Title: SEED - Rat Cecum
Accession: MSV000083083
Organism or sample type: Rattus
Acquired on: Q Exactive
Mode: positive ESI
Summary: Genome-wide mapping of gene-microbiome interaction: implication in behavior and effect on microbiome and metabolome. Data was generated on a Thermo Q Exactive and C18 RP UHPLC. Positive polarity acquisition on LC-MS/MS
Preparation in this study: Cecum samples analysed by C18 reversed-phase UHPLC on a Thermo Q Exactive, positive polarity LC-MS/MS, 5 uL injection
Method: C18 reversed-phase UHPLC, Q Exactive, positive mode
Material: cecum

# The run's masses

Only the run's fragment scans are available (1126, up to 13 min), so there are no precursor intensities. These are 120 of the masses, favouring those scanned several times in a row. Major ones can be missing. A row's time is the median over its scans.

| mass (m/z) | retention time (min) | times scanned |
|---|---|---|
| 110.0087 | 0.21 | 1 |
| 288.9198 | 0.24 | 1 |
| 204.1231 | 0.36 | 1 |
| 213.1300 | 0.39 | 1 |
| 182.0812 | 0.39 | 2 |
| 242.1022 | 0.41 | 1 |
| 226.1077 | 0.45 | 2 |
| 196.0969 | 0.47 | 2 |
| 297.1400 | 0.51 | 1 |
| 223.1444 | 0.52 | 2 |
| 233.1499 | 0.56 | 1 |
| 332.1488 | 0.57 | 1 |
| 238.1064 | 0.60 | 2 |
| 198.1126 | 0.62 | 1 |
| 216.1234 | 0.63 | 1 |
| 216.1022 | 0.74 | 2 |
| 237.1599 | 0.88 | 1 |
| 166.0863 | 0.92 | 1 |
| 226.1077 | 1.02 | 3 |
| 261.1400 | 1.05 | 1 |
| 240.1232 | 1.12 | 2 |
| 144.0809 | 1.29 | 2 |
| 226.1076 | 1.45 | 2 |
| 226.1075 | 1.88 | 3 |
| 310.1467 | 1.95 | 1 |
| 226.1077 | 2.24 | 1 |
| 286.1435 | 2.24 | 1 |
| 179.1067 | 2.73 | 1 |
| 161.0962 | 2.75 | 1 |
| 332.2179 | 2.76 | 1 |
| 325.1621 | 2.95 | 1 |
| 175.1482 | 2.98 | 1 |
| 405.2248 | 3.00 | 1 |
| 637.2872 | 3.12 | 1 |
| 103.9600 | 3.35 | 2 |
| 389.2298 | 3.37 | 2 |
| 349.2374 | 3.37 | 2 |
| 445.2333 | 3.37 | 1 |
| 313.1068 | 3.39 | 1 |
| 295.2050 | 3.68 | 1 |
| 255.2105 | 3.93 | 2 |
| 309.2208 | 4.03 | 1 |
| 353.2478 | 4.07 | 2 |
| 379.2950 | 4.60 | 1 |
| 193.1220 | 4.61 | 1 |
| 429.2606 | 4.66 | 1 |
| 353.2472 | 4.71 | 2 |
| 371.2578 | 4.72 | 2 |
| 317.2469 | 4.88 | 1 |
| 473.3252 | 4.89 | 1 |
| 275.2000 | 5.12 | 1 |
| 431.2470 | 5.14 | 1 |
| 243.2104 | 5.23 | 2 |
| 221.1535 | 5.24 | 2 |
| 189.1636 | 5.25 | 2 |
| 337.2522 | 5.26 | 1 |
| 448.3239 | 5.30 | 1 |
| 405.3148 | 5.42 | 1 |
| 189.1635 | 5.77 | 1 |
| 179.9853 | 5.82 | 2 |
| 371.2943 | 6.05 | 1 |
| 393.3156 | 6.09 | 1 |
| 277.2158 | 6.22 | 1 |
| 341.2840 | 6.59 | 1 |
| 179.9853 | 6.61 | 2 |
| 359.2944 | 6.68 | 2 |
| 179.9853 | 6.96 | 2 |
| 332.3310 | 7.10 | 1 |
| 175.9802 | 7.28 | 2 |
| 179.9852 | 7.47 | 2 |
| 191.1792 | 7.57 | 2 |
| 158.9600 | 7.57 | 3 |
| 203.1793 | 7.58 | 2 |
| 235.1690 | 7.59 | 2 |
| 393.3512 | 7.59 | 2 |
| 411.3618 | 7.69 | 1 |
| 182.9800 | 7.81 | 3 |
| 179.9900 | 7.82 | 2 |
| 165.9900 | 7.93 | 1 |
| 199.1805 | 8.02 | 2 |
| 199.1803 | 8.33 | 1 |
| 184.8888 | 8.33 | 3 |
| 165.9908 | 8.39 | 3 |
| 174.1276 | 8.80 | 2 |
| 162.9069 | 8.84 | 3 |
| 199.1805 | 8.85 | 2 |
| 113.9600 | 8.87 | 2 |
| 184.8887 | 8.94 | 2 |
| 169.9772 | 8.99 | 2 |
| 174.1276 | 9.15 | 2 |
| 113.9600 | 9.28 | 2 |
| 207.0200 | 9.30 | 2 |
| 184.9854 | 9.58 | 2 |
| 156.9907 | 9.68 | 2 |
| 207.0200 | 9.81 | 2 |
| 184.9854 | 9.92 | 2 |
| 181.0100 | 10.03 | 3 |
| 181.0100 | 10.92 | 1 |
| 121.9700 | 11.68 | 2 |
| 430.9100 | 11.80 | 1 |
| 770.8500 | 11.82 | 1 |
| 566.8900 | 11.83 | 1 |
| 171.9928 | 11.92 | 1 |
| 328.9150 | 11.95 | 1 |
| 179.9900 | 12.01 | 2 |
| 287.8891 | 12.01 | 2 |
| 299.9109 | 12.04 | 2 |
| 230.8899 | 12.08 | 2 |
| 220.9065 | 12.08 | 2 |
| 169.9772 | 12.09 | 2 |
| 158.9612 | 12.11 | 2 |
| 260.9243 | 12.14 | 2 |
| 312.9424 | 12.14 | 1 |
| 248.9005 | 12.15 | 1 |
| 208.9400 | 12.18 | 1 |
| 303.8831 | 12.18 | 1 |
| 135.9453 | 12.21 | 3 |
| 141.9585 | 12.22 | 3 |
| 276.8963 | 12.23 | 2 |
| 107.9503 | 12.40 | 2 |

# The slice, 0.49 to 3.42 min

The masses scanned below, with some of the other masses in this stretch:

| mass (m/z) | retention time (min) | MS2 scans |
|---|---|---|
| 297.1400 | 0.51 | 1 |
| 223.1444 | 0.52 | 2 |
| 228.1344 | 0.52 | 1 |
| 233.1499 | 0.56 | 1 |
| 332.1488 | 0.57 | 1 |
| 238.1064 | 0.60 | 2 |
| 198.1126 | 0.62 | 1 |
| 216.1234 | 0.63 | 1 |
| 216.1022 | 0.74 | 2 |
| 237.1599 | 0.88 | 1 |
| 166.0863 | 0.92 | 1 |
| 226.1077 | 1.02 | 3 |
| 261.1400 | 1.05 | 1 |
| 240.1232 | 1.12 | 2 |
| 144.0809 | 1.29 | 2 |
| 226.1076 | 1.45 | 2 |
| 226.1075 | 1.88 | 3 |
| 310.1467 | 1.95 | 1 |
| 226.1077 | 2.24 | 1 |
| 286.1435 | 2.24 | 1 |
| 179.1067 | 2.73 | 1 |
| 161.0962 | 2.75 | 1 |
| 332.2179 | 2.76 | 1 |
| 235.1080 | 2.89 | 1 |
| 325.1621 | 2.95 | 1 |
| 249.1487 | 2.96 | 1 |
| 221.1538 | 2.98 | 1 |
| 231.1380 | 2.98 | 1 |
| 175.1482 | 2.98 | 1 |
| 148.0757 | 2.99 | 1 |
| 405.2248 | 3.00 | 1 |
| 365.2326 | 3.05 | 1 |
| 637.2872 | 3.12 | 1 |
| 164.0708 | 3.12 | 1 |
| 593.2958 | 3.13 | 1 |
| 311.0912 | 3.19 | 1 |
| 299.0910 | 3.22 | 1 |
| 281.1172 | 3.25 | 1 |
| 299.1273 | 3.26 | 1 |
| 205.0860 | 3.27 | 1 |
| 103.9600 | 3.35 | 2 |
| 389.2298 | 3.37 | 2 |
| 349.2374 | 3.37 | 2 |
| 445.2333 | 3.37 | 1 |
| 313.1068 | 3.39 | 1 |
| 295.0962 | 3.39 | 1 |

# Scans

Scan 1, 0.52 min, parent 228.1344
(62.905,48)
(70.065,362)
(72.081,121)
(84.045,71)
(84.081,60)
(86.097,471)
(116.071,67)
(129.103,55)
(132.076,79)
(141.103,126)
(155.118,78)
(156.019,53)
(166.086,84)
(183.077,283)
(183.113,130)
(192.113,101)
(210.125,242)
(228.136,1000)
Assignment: Precursor loses H2O to 210.125, 2 H2O to 192.113, CH3NO to 183.113, C2H7N to 183.077. Candidate ion formulas, none certain: C10H18N3O3+, score 0.84. If right, neutral C10H17N3O3, [M+H]+. If C10H18N3O3+: fragments: 210.125 C10H16N3O2+, 192.113 C10H14N3O+, 183.113 C9H15N2O2+, 183.077 C8H11N2O3+, 166.086 C9H12NO2+, 155.118 C8H15N2O+, 141.103 C7H13N2O+, 132.076 C4H10N3O2+, 129.103 C6H13N2O+, 116.071 C5H10NO2+, 86.097 C5H12N+, 84.081 C5H10N+, 84.045 C4H6NO+, 72.081 C4H10N+, 70.065 C4H8N+.

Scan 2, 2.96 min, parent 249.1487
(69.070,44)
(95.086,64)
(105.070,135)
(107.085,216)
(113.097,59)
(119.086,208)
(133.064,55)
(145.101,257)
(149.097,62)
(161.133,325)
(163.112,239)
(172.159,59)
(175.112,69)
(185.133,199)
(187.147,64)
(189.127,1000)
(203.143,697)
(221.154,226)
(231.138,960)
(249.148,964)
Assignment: The ion is C15H21O3+.
Annotated peaks: 249.148 C15H21O3+ (precursor); 231.138 C15H19O2+; 221.154 C14H21O2+; 203.143 C14H19O+; 189.127 C13H17O+; 187.147 C14H19+; 185.133 C14H17+; 175.112 C12H15O+; 163.112 C11H15O+; 161.133 C12H17+; 149.097 C10H13O+; 145.101 C11H13+; 133.064 C9H9O+; 119.086 C9H11+; 113.097 C7H13O+; 107.085 C8H11+; 105.070 C8H9+; 95.086 C7H11+; 69.070 C5H9+

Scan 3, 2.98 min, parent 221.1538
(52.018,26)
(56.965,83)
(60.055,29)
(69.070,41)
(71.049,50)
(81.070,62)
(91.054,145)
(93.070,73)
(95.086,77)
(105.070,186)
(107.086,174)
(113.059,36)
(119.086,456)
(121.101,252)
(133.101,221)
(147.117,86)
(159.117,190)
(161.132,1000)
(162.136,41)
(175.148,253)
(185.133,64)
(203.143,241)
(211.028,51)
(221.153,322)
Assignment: The ion is C14H21O2+.
Annotated peaks: 221.153 C14H21O2+ (precursor); 203.143 C14H19O+; 185.133 C14H17+; 175.148 C13H19+; 161.132 C12H17+; 159.117 C12H15+; 147.117 C11H15+; 133.101 C10H13+; 121.101 C9H13+; 119.086 C9H11+; 107.086 C8H11+; 105.070 C8H9+; 95.086 C7H11+; 93.070 C7H9+; 91.054 C7H7+; 81.070 C6H9+; 71.049 C4H7O+; 69.070 C5H9+

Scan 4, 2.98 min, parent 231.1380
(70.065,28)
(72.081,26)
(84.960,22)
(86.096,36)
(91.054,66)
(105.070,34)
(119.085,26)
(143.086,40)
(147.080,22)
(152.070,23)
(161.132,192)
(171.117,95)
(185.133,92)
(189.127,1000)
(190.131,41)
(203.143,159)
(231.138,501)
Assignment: The ion is C15H19O2+.
Annotated peaks: 231.138 C15H19O2+ (precursor); 203.143 C14H19O+; 189.127 C13H17O+; 185.133 C14H17+; 171.117 C13H15+; 161.132 C12H17+; 143.086 C11H11+; 91.054 C7H7+

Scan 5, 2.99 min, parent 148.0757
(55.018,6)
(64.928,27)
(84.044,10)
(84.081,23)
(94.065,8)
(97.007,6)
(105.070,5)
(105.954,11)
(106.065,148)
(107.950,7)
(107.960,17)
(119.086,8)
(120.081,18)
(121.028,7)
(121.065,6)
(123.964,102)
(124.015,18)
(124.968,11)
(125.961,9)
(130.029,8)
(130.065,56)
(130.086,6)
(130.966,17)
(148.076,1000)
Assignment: The ion is C9H10NO+.
Structure candidates for C9H9NO [M+H]+, most likely first: Indole-3-carbinol, OCc1c[nH]c2ccccc12, p=0.40; O=C1CCc2ccccc2N1, p=0.16; 2,3-dihydro-1H-quinolin-4-one, O=C1CCNc2ccccc21, p=0.04; something else, p=0.40
Annotated peaks: 148.076 C9H10NO+ (precursor); 130.065 C9H8N+; 120.081 C8H10N+; 106.065 C7H8N+; 94.065 C6H8N+; 84.044 C4H6NO+

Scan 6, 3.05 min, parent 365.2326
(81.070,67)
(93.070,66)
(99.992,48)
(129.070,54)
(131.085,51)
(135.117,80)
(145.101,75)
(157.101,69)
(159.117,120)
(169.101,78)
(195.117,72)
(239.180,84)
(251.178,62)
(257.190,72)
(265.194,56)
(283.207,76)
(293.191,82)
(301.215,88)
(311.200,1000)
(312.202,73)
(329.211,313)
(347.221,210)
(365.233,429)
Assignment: C21H33O5+; most likely C21H32O5 as [M+H]+. No structure assigned.
Structure candidates for C21H32O5 [M+H]+, most likely first: 3a,11b,21-Trihydroxy-20-oxo-5b-pregnan-18-al, CC12CCC(O)CC1CCC1C2C(O)CC2(C=O)C(C(=O)CO)CCC12, p=0.27; Tetrahydrocortisone, CC12CCC(O)CC1CCC1C2C(=O)CC2(C)C1CCC2(O)C(=O)CO, p=0.16; Tetrahydroaldosterone, CC12CCC(O)CC1CCC1C2C2CC3(C(O)O2)C(C(=O)CO)CCC13, p=0.05; something else, p=0.52
Annotated peaks: 365.233 C21H33O5+ (precursor); 347.221 C21H31O4+; 329.211 C21H29O3+; 311.200 C21H27O2+; 293.191 C21H25O+; 265.194 C20H25+; 257.190 C18H25O+; 239.180 C18H23+; 195.117 C15H15+; 169.101 C13H13+; 159.117 C12H15+; 157.101 C12H13+; 145.101 C11H13+; 135.117 C10H15+; 131.085 C10H11+; 129.070 C10H9+; 93.070 C7H9+; 81.070 C6H9+

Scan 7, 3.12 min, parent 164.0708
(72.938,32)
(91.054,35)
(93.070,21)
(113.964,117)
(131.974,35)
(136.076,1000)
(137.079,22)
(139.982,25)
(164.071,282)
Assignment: The ion is C9H10NO2+.
Structure candidates for C9H11NO3 [M+H-H2O]+, most likely first: Tyrosine, NC(Cc1ccc(O)cc1)C(=O)O, p=0.15; 2-(2-imino-6-oxocyclohexylidene)propanoic acid, CC(C(=O)O)=C1C(=N)CCCC1=O, p=0.05; CC(=O)c1c(CO)cnc(C)c1O, p=0.04; 3-Hydroxyphenylalanine, NC(Cc1cccc(O)c1)C(=O)O, p=0.03; something else, p=0.73
Annotated peaks: 164.071 C9H10NO2+ (precursor); 136.076 C8H10NO+

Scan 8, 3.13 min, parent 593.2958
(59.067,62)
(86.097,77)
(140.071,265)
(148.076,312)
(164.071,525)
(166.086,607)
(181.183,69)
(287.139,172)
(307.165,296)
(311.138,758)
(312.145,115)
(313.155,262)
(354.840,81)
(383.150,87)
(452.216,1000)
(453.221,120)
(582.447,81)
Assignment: C32H41N4O7+; most likely C32H40N4O7 as [M+H]+. No structure assigned.
Annotated peaks: 383.150 C22H23O6+; 313.155 C18H21N2O3+; 312.145 C15H22NO6+; 311.138 C18H19N2O3+; 307.165 C16H23N2O4+; 287.139 C16H19N2O3+; 166.086 C9H12NO2+; 164.071 C9H10NO2+; 148.076 C9H10NO+; 140.071 C7H10NO2+; 86.097 C5H12N+

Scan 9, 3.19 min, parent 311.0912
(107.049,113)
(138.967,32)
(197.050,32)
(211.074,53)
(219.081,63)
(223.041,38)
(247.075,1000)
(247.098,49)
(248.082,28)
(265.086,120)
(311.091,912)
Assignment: C18H15O5+; most likely C18H14O5 as [M+H]+. No structure assigned.
Annotated peaks: 311.091 C18H15O5+ (precursor); 265.086 C17H13O3+; 247.075 C17H11O2+; 219.081 C16H11O+; 211.074 C14H11O2+; 107.049 C7H7O+

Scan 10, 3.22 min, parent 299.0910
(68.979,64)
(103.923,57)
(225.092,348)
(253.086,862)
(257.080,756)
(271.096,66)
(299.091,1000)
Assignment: The ion is C17H15O5+.
Annotated peaks: 299.091 C17H15O5+ (precursor); 271.096 C16H15O4+; 257.080 C15H13O4+; 253.086 C16H13O3+; 225.092 C15H13O2+

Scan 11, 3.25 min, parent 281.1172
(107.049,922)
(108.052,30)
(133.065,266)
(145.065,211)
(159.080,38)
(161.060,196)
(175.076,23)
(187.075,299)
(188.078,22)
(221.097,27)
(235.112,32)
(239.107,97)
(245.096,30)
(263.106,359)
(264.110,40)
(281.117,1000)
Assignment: The ion is C18H17O3+.
Annotated peaks: 281.117 C18H17O3+ (precursor); 263.106 C18H15O2+; 239.107 C16H15O2+; 187.075 C12H11O2+; 161.060 C10H9O2+; 159.080 C11H11O+; 145.065 C10H9O+; 133.065 C9H9O+; 107.049 C7H7O+

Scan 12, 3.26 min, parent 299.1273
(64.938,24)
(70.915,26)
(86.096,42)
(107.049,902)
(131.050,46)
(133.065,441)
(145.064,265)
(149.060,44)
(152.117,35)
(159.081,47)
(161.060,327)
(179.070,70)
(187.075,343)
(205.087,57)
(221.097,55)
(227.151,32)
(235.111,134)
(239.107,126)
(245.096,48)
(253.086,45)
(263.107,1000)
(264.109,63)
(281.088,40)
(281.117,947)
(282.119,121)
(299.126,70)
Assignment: Level 2: Enterolactone | C18H18O4 | [M+H]+ | O=C1OCC(Cc2cccc(O)c2)C1Cc1cccc(O)c1.
Annotated peaks: 299.126 C18H19O4+ (precursor); 281.117 C18H17O3+; 263.107 C18H15O2+; 239.107 C16H15O2+; 235.111 C17H15O+; 205.087 C12H13O3+; 187.075 C12H11O2+; 179.070 C10H11O3+; 161.060 C10H9O2+; 159.081 C11H11O+; 149.060 C9H9O2+; 145.064 C10H9O+; 133.065 C9H9O+; 107.049 C7H7O+ (*Cc1cccc(O)c1)

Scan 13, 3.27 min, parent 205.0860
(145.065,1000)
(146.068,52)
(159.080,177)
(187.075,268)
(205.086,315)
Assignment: The ion is C12H13O3+.
Annotated peaks: 205.086 C12H13O3+ (precursor); 187.075 C12H11O2+; 159.080 C11H11O+; 145.065 C10H9O+

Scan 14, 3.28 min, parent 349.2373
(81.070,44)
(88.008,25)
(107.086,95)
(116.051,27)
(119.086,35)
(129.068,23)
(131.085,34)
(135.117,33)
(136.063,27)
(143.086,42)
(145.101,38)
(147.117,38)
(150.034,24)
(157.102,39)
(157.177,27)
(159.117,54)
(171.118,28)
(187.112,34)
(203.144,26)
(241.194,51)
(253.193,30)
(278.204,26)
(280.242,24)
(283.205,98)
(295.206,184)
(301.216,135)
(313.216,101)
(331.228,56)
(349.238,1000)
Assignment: The ion is C21H33O4+.
Annotated peaks: 349.238 C21H33O4+ (precursor); 331.228 C21H31O3+; 313.216 C21H29O2+; 301.216 C20H29O2+; 295.206 C21H27O+; 283.205 C20H27O+; 187.112 C13H15O+; 171.118 C13H15+; 159.117 C12H15+; 157.102 C12H13+; 147.117 C11H15+; 145.101 C11H13+; 143.086 C11H11+; 135.117 C10H15+; 131.085 C10H11+; 119.086 C9H11+; 107.086 C8H11+; 81.070 C6H9+

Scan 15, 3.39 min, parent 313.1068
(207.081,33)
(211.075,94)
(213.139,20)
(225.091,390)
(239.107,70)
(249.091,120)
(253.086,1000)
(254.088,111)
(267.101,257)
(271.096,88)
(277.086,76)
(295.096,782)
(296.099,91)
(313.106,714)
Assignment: The ion is C18H17O5+.
Annotated peaks: 313.106 C18H17O5+ (precursor); 295.096 C18H15O4+; 277.086 C18H13O3+; 271.096 C16H15O4+; 267.101 C17H15O3+; 253.086 C16H13O3+; 249.091 C17H13O2+; 239.107 C16H15O2+; 225.091 C15H13O2+; 211.075 C14H11O2+

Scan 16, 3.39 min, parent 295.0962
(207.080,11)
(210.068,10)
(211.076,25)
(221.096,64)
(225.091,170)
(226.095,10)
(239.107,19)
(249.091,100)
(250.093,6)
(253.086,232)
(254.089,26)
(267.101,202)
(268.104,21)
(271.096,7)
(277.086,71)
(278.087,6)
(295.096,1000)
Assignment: The ion is C18H15O4+.
Annotated peaks: 295.096 C18H15O4+ (precursor); 277.086 C18H13O3+; 267.101 C17H15O3+; 253.086 C16H13O3+; 249.091 C17H13O2+; 239.107 C16H15O2+; 225.091 C15H13O2+; 221.096 C16H13O+; 211.076 C14H11O2+; 207.080 C15H11O+

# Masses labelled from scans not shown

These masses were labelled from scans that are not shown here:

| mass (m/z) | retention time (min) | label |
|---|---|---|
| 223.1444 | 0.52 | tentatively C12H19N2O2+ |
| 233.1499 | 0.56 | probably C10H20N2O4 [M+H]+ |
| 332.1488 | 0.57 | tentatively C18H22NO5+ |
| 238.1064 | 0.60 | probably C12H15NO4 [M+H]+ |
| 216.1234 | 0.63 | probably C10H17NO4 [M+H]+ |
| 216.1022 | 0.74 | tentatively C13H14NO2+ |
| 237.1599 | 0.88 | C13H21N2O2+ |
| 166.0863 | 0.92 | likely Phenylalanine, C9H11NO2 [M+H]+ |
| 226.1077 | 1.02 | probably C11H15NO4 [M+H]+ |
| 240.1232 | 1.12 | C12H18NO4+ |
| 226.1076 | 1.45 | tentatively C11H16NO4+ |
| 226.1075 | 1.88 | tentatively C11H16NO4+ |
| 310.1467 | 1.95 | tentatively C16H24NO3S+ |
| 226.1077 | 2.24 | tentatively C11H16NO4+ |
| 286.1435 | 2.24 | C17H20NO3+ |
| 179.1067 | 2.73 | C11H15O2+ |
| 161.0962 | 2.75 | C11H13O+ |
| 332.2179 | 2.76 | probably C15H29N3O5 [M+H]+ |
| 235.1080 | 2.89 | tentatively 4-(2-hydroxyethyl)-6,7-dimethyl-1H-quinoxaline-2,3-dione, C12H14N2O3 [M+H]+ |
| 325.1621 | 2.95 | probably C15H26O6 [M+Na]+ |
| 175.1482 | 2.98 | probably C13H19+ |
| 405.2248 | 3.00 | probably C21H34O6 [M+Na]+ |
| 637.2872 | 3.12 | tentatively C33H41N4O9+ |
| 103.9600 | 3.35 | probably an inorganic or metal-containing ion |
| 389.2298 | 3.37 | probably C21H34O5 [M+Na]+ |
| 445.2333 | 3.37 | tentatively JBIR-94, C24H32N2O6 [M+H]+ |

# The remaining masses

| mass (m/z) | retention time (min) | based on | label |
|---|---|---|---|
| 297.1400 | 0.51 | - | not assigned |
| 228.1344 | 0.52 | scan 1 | not assigned |
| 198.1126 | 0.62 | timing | probably [M+H-H2O]+ of the molecule that gives 216.1234 (C10H17NO4) |
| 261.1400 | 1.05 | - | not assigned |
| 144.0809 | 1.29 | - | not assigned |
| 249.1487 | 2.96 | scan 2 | C15H21O3+ |
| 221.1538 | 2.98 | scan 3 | C14H21O2+ |
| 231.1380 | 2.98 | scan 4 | C15H19O2+ |
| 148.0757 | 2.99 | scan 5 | C9H10NO+ |
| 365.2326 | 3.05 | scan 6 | probably C21H32O5 [M+H]+ |
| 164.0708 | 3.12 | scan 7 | C9H10NO2+ |
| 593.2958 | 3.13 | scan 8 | probably C32H40N4O7 [M+H]+ |
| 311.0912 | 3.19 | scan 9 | probably C18H14O5 [M+H]+ |
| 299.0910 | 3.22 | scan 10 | C17H15O5+ |
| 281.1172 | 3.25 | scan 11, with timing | probably [M+H-H2O]+ of the molecule that gives 299.1273 (putatively Enterolactone) |
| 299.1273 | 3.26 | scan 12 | putatively Enterolactone, C18H18O4 [M+H]+ |
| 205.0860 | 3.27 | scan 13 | C12H13O3+ |
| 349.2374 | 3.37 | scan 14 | C21H33O4+ |
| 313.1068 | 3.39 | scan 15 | C18H17O5+ |
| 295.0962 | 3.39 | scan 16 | C18H15O4+ |

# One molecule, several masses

- At 0.63 min, 2 masses probably come from one molecule, C10H17NO4: 216.1234 [M+H]+ and 198.1126 [M+H-H2O]+.
- At 3.26 min, 2 masses probably come from one molecule, putatively Enterolactone (C18H18O4): 299.1273 [M+H]+ and 281.1172 [M+H-H2O]+.